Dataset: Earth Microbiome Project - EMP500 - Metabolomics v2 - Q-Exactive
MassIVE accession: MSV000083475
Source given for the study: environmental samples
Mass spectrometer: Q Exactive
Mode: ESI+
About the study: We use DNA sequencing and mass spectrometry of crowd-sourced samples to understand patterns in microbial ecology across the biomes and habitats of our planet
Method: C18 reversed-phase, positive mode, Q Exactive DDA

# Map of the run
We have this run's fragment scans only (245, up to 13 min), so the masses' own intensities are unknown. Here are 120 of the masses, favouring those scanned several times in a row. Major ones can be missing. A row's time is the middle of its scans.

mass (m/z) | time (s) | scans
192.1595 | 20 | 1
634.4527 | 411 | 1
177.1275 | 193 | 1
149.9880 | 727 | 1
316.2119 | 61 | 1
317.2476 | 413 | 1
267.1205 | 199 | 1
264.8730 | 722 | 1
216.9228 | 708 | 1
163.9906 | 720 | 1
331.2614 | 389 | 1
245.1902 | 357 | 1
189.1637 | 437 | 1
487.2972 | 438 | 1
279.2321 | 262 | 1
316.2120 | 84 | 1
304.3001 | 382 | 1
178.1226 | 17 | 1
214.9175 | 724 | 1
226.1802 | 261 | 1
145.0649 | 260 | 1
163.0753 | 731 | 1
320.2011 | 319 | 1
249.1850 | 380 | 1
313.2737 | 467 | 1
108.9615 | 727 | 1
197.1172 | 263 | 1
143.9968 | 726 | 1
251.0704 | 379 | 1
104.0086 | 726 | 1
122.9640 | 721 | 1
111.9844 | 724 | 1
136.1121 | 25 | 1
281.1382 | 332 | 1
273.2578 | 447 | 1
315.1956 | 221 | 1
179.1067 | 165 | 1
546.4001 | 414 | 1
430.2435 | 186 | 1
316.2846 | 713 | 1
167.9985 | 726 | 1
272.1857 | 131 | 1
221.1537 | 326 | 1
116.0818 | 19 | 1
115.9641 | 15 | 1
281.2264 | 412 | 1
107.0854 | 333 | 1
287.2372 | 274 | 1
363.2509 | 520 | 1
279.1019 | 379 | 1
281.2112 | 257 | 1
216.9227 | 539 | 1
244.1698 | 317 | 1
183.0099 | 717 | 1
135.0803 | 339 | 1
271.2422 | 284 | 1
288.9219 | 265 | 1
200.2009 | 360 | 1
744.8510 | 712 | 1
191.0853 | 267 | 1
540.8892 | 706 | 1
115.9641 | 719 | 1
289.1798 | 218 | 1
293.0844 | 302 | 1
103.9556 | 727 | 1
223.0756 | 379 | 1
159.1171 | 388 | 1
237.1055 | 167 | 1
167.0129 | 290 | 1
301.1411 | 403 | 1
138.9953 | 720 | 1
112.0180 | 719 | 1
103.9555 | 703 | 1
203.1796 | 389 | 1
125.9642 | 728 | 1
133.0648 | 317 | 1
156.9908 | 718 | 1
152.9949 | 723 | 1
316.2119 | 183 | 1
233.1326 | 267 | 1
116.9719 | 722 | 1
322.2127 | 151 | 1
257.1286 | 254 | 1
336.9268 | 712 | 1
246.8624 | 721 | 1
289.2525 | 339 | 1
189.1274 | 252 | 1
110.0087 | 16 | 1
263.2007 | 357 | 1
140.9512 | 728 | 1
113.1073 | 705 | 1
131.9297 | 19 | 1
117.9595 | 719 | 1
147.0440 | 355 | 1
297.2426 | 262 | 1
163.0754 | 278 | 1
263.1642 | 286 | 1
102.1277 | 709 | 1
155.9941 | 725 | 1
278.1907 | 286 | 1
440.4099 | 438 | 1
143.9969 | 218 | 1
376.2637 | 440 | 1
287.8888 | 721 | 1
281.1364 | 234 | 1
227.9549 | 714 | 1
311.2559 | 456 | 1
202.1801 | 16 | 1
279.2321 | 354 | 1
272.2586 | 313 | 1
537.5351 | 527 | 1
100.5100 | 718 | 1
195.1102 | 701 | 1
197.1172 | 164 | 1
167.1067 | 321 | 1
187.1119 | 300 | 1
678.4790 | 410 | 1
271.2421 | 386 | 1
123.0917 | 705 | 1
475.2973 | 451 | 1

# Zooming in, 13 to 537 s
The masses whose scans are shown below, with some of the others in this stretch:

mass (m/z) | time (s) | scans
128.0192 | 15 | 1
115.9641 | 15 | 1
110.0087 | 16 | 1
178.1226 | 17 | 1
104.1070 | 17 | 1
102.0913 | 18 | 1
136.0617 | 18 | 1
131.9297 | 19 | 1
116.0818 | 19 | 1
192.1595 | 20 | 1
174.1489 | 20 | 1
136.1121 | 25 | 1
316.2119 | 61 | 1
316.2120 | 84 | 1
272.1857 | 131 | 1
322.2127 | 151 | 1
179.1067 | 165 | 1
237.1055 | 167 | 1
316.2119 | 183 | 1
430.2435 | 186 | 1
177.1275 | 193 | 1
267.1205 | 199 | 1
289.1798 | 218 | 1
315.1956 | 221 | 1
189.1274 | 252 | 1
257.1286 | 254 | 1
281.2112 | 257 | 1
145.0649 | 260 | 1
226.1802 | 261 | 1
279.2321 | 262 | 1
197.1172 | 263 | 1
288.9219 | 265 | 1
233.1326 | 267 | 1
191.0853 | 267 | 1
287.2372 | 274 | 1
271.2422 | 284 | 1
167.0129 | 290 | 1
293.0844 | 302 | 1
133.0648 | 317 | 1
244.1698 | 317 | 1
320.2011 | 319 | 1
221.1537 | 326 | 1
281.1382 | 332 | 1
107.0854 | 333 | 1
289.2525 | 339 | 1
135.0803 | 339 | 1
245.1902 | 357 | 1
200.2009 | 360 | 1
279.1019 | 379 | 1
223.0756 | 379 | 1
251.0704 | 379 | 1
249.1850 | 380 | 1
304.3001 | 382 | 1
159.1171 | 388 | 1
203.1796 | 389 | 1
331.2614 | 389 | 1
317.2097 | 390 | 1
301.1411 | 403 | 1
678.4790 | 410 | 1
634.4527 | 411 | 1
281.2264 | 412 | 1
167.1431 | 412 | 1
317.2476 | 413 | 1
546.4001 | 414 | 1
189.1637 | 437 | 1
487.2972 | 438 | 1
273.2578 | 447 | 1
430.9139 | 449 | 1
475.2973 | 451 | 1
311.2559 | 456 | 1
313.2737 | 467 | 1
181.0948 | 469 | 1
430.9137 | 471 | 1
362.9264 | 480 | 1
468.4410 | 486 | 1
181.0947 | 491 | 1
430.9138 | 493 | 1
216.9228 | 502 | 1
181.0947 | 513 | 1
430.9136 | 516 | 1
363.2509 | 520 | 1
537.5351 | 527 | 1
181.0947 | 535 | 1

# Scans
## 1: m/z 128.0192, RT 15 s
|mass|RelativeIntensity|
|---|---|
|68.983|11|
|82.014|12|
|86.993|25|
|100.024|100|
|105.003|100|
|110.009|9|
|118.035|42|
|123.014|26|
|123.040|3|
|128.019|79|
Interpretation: Probably not a sample metabolite as such: magnesium adduct ion, MgC3H6NO3+.

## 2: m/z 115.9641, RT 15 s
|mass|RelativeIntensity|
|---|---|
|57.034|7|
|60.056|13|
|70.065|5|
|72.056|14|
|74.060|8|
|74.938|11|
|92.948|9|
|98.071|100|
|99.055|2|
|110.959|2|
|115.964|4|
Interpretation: Probably not a sample metabolite as such: nickel adduct ion, NiC2H4NO+. A better scan would help confirm this.

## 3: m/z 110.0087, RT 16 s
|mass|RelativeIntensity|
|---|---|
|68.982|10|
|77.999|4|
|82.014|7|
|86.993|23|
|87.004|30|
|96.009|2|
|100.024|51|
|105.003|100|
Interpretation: Probably not a sample metabolite as such: magnesium adduct ion, MgC3H4NO2+.

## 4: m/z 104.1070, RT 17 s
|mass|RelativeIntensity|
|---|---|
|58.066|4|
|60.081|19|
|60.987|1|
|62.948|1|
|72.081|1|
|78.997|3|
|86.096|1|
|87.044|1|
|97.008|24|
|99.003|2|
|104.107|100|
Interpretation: Composition C5H14NO+; not identified further.

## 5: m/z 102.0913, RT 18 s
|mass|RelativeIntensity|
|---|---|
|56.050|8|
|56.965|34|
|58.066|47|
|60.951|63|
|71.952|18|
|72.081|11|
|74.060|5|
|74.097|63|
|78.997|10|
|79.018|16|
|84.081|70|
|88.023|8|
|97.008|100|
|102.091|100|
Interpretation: Composition C5H12NO+; not identified further. Possibly formed in the source.

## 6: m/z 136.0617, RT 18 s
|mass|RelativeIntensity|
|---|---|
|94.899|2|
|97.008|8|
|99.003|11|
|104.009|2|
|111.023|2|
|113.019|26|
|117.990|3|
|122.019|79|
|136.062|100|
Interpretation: Composition C5H6N5+; not identified further.

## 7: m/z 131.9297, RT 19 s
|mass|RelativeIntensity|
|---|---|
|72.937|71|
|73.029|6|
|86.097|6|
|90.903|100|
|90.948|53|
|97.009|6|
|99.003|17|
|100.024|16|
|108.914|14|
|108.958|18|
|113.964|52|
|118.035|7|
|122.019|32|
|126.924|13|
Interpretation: Likely inorganic or metal-containing ion.

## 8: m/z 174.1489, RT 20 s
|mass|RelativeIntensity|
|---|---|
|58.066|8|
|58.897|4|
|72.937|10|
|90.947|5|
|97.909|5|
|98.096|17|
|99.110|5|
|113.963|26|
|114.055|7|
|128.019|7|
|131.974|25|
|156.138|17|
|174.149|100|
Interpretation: Composition C9H20NO2+; not identified further. A better scan would help confirm this.

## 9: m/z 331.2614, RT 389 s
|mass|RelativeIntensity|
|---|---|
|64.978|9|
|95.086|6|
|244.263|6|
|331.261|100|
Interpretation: Composition C20H36NaO2+; not identified further. This ion alone may not settle the call.

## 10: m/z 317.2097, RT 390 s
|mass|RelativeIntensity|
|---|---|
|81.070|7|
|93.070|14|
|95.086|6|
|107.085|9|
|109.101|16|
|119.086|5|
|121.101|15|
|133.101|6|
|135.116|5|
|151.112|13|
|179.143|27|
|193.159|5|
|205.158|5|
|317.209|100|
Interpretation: C18H30NaO3+; most likely C18H30O3 as [M+Na]+. No structure assigned.
Peak formulas, by exact mass:
317.209 = C18H30NaO3+ (precursor)
205.158 = C14H21O+
193.159 = C13H21O+
179.143 = C12H19O+
151.112 = C10H15O+
135.116 = C10H15+
133.101 = C10H13+
121.101 = C9H13+
119.086 = C9H11+
109.101 = C8H13+
107.085 = C8H11+
95.086 = C7H11+
93.070 = C7H9+
81.070 = C6H9+

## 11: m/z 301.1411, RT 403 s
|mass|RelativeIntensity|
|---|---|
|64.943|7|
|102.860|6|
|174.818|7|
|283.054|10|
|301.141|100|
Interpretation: Composition C16H22NaO4+; not identified further. A better scan would help confirm this.

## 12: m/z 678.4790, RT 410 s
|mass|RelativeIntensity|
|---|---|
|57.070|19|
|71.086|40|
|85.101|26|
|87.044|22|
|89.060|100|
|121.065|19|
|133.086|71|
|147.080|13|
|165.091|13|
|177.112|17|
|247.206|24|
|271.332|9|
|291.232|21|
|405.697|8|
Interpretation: C35H68NO11+; most likely C35H64O11 as [M+NH4]+. No structure assigned. Class: Phenol ethers.
Peak formulas, by exact mass:
291.232 = C19H31O2+
247.206 = C17H27O+
177.112 = C8H17O4+
165.091 = C10H13O2+
147.080 = C10H11O+
133.086 = C6H13O3+
121.065 = C8H9O+
89.060 = C4H9O2+
87.044 = C4H7O2+
85.101 = C6H13+
71.086 = C5H11+
57.070 = C4H9+
Structure candidates for C35H64O11 [M+NH4]+, most likely first:
CCCCCCCCCc1ccc(OCCOCCOCCOCCOCCOCCOCCOCCOCCOCCO)cc1 (0.29)
CCCCCCC(C)(C)c1ccc(OCCOCCOCCOCCOCCOCCOCCOCCOCCOCCO)cc1 (0.14)
CC(C)C(C)CC(C)(C)c1ccc(OCCOCCOCCOCCOCCOCCOCCOCCOCCOCCO)cc1 (0.06)
CC(C)CCCCCCc1ccc(OCCOCCOCCOCCOCCOCCOCCOCCOCCOCCO)cc1 (0.03)
something else (0.48)

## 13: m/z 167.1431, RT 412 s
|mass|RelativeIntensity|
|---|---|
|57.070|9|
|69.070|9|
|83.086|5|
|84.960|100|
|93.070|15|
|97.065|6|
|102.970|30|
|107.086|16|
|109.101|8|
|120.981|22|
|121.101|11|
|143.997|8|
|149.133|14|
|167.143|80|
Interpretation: Composition C11H19O+; not identified further. Much of the strong signal is not assigned to this ion.

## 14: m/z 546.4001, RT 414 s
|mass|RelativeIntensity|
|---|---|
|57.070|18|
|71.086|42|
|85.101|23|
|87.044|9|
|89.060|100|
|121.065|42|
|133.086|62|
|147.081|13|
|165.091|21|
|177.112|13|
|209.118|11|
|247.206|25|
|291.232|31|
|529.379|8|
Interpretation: Tentatively CCCCCCCCCc1ccc(OCCOCCOCCOCCOCCOCCOCCO)cc1 or a related isomer (C29H52O8, [M+NH4]+).
Peak formulas, by exact mass:
291.232 = C19H31O2+
247.206 = C17H27O+
209.118 = C12H17O3+
165.091 = C10H13O2+
147.081 = C10H11O+
121.065 = C8H9O+
87.044 = C4H7O2+
85.101 = C6H13+
71.086 = C5H11+
57.070 = C4H9+
Structure candidates for C29H52O8 [M+NH4]+, most likely first:
CCCCCCCCCc1ccc(OCCOCCOCCOCCOCCOCCOCCO)cc1 (0.22)
CCCCCCC(C)(C)c1ccc(OCCOCCOCCOCCOCCOCCOCCO)cc1 (0.18)
something else (0.60)

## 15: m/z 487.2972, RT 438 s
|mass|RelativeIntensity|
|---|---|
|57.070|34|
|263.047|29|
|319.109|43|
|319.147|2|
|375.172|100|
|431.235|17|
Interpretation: [M+H]+ of C29H43O4P; best candidate, uncertain: CC(C)(C)c1cc2c(c(C(C)(C)C)c1)OP(=O)(O)Oc1c(cc(C(C)(C)C)cc1C(C)(C)C)C2.
Peak formulas, by exact mass:
431.235 = C25H36O4P+
375.172 = C21H28O4P+
319.109 = C17H20O4P+
263.047 = C13H12O4P+
57.070 = C4H9+
Structure candidates for C29H43O4P [M+H]+, most likely first:
CC(C)(C)c1cc2c(c(C(C)(C)C)c1)OP(=O)(O)Oc1c(cc(C(C)(C)C)cc1C(C)(C)C)C2 (0.53)
CC(C)(C)c1ccc2c(C(C)(C)C)c1Cc1c(C(C)(C)C)ccc(c1C(C)(C)C)OP(=O)(O)O2 (0.04)
COP1(=O)Oc2c(cc(C(C)(C)C)cc2C(C)(C)C)-c2cc(C(C)(C)C)cc(C(C)(C)C)c2O1 (0.04)
CC(C)(C)c1cc2c(c(C(C)(C)C)c1)Cc1c(cc(C(C)(C)C)cc1C(C)(C)C)OP(=O)(O)O2 (0.04)
something else (0.35)

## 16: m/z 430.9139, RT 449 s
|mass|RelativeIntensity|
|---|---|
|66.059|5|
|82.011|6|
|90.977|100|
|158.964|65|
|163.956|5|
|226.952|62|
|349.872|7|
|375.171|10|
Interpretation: Likely salt cluster ion.

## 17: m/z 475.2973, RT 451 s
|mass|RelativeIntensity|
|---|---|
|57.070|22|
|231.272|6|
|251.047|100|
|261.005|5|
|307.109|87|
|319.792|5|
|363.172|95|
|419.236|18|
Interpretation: [M+H]+ of C28H43O4P; best candidate, uncertain: bis(2,4-ditert-butylphenyl) hydrogen phosphate, CC(C)(C)c1ccc(OP(=O)(O)Oc2ccc(C(C)(C)C)cc2C(C)(C)C)c(C(C)(C)C)c1. Class: Organic phosphoric acids and derivatives.
Peak formulas, by exact mass:
419.236 = C24H36O4P+
363.172 = C20H28O4P+
307.109 = C16H20O4P+
251.047 = C12H12O4P+
57.070 = C4H9+
Structure candidates for C28H43O4P [M+H]+, most likely first:
bis(2,4-ditert-butylphenyl) hydrogen phosphate, CC(C)(C)c1ccc(OP(=O)(O)Oc2ccc(C(C)(C)C)cc2C(C)(C)C)c(C(C)(C)C)c1 (0.58)
something else (0.42)

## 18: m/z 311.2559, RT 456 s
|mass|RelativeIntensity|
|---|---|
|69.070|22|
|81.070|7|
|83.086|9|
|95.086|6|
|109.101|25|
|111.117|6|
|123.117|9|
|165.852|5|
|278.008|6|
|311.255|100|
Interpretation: Ion formula probably C17H36NaO3+. This ion alone may not settle the call.
Peak formulas, by exact mass:
311.255 = C17H36NaO3+ (precursor)
123.117 = C9H15+
111.117 = C8H15+
109.101 = C8H13+
95.086 = C7H11+
83.086 = C6H11+
81.070 = C6H9+
69.070 = C5H9+

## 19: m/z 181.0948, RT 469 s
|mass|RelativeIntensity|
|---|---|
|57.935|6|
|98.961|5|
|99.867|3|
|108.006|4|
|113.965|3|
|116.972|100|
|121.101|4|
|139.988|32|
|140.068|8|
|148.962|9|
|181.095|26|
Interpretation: Ion formula probably C7H14N2NaO2+. Much of the strong signal is not assigned to this ion.

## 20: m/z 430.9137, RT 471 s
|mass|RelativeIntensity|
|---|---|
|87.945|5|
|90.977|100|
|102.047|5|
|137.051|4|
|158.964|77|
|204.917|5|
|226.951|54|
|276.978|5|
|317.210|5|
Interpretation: Likely salt cluster ion.

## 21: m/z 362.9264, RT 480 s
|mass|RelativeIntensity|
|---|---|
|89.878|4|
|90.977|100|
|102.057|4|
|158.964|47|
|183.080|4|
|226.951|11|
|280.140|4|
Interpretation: Likely salt cluster ion.

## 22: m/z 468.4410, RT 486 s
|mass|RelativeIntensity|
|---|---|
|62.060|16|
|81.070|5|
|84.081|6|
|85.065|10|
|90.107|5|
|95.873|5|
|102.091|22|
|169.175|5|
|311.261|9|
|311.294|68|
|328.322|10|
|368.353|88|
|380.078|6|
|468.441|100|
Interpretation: [M+H]+ of C29H57NO3; probably CCCCCCCCCCCCCCCCCC(=O)OCCN1C(C)(C)CC(O)CC1(C)C or a near isomer.
Peak formulas, by exact mass:
468.441 = C29H58NO3+ (precursor)
368.353 = C23H46NO2+
311.294 = C20H39O2+
102.091 = C5H12NO+
85.065 = C5H9O+
84.081 = C5H10N+
81.070 = C6H9+
62.060 = C2H8NO+

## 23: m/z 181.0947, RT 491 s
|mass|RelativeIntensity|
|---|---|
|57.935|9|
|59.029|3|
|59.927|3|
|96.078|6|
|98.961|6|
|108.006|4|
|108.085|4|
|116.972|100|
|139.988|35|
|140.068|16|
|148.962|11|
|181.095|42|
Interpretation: Ion formula probably C7H14N2NaO2+. Much of the strong signal is not assigned to this ion.

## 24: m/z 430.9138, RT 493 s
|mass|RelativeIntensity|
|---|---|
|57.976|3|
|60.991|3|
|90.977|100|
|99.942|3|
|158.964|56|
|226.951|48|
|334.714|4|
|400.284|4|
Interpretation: Likely salt cluster ion.

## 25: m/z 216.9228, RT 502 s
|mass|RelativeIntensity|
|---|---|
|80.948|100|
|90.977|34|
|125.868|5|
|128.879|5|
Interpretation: Likely inorganic or metal-containing ion.

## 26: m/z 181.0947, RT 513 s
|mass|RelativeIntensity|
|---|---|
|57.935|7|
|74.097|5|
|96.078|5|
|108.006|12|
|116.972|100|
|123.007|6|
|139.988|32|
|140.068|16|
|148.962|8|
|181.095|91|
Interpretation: Ion formula probably C7H14N2NaO2+. Much of the strong signal is not assigned to this ion.

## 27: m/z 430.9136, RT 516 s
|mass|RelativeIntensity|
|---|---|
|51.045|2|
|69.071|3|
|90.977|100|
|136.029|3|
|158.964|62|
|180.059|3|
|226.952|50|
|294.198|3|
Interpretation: Likely salt cluster ion.

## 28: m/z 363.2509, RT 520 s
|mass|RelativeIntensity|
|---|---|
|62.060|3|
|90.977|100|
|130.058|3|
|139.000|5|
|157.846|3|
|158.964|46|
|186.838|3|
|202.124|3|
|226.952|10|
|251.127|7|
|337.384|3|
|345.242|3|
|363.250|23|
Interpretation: Composition C20H36NaO4+; not identified further. Much of the strong signal is not assigned to this ion.

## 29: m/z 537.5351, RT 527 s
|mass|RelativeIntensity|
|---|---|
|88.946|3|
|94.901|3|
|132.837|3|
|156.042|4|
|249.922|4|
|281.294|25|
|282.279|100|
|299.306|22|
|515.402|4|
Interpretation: [M+H]+ of C34H68N2O2; probably N-[2-(hexadecanoylamino)ethyl]hexadecanamide, CCCCCCCCCCCCCCCC(=O)NCCNC(=O)CCCCCCCCCCCCCCC or a near isomer.
Peak formulas, by exact mass:
299.306 = C18H39N2O+
282.279 = C18H36NO+
281.294 = C18H37N2+

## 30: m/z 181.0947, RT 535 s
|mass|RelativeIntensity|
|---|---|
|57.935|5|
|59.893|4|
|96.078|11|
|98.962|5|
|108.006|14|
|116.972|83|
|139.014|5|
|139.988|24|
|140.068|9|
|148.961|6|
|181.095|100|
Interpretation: Ion formula probably C7H14N2NaO2+.

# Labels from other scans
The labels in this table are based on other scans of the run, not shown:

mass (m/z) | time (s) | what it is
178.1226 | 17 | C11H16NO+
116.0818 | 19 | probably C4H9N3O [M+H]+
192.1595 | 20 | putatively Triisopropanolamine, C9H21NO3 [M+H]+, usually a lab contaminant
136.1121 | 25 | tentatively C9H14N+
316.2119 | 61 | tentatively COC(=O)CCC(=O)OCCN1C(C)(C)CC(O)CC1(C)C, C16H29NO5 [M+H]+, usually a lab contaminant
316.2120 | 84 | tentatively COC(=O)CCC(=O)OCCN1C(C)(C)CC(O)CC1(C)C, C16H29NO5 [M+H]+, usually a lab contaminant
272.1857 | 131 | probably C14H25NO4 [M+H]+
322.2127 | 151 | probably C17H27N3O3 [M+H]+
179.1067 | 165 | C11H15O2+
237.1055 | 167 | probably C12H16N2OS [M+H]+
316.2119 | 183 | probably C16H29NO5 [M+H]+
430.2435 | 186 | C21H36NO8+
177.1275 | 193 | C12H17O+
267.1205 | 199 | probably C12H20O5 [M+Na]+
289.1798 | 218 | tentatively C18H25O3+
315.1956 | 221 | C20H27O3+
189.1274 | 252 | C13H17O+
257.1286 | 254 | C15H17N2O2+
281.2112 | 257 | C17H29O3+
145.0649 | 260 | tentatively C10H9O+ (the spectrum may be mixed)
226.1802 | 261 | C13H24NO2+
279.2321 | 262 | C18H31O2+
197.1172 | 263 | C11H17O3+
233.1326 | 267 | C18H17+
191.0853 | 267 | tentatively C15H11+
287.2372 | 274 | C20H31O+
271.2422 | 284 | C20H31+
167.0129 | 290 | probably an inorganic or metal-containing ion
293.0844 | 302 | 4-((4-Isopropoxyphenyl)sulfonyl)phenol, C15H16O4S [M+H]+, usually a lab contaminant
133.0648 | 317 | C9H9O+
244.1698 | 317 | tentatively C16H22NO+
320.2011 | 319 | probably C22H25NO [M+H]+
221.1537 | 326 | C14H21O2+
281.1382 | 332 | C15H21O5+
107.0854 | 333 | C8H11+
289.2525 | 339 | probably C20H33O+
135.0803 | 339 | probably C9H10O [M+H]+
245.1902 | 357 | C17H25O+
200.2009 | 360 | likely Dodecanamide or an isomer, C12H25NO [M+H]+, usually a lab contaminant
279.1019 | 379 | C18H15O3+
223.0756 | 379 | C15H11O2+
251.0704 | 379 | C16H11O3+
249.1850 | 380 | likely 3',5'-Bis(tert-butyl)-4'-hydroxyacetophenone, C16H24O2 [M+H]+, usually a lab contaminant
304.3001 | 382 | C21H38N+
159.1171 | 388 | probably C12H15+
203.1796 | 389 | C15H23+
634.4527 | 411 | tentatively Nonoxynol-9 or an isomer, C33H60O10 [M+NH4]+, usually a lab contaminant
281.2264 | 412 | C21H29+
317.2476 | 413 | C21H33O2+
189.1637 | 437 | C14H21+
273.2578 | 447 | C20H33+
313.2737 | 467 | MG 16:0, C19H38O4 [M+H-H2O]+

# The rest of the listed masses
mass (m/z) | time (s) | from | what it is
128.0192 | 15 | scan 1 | probably a magnesium adduct ion
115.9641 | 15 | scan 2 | probably a nickel adduct ion
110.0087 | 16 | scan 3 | probably a magnesium adduct ion
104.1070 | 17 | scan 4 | probably C5H14NO+
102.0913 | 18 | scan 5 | probably C5H12NO+
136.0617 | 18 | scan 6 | probably C5H6N5+
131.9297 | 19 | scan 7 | probably an inorganic or metal-containing ion
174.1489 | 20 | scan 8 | probably C9H20NO2+
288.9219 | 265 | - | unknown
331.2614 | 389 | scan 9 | probably C20H36NaO2+
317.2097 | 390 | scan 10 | probably C18H30O3 [M+Na]+
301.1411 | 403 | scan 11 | probably C16H22NaO4+
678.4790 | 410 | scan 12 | probably C35H64O11 [M+NH4]+
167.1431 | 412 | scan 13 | probably C11H19O+ (the spectrum may be mixed)
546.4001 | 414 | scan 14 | tentatively CCCCCCCCCc1ccc(OCCOCCOCCOCCOCCOCCOCCO)cc1 or an isomer, C29H52O8 [M+NH4]+, usually a lab contaminant
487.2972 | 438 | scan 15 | tentatively CC(C)(C)c1cc2c(c(C(C)(C)C)c1)OP(=O)(O)Oc1c(cc(C(C)(C)C)cc1C(C)(C)C)C2, C29H43O4P [M+H]+, usually a lab contaminant
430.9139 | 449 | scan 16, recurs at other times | probably a salt cluster ion (perhaps background, or a peak's tail)
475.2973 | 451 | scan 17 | tentatively bis(2,4-ditert-butylphenyl) hydrogen phosphate, C28H43O4P [M+H]+, usually a lab contaminant
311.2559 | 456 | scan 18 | tentatively C17H36NaO3+
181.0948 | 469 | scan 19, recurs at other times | tentatively C7H14N2NaO2+ (the spectrum may be mixed) (perhaps background, or a peak's tail)
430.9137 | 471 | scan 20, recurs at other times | probably a salt cluster ion (perhaps background, or a peak's tail)
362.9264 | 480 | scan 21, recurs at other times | probably a salt cluster ion (perhaps background, or a peak's tail)
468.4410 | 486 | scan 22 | likely CCCCCCCCCCCCCCCCCC(=O)OCCN1C(C)(C)CC(O)CC1(C)C or an isomer, C29H57NO3 [M+H]+, usually a lab contaminant
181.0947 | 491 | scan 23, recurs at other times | tentatively C7H14N2NaO2+ (the spectrum may be mixed) (perhaps background, or a peak's tail)
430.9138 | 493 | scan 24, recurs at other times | probably a salt cluster ion (perhaps background, or a peak's tail)
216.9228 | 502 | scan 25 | probably an inorganic or metal-containing ion
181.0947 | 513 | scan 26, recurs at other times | tentatively C7H14N2NaO2+ (the spectrum may be mixed) (perhaps background, or a peak's tail)
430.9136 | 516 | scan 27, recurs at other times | probably a salt cluster ion (perhaps background, or a peak's tail)
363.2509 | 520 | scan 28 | probably C20H36NaO4+ (the spectrum may be mixed)
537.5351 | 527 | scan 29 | likely N-[2-(hexadecanoylamino)ethyl]hexadecanamide or an isomer, C34H68N2O2 [M+H]+, usually a lab contaminant
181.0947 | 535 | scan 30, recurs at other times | tentatively C7H14N2NaO2+ (perhaps background, or a peak's tail)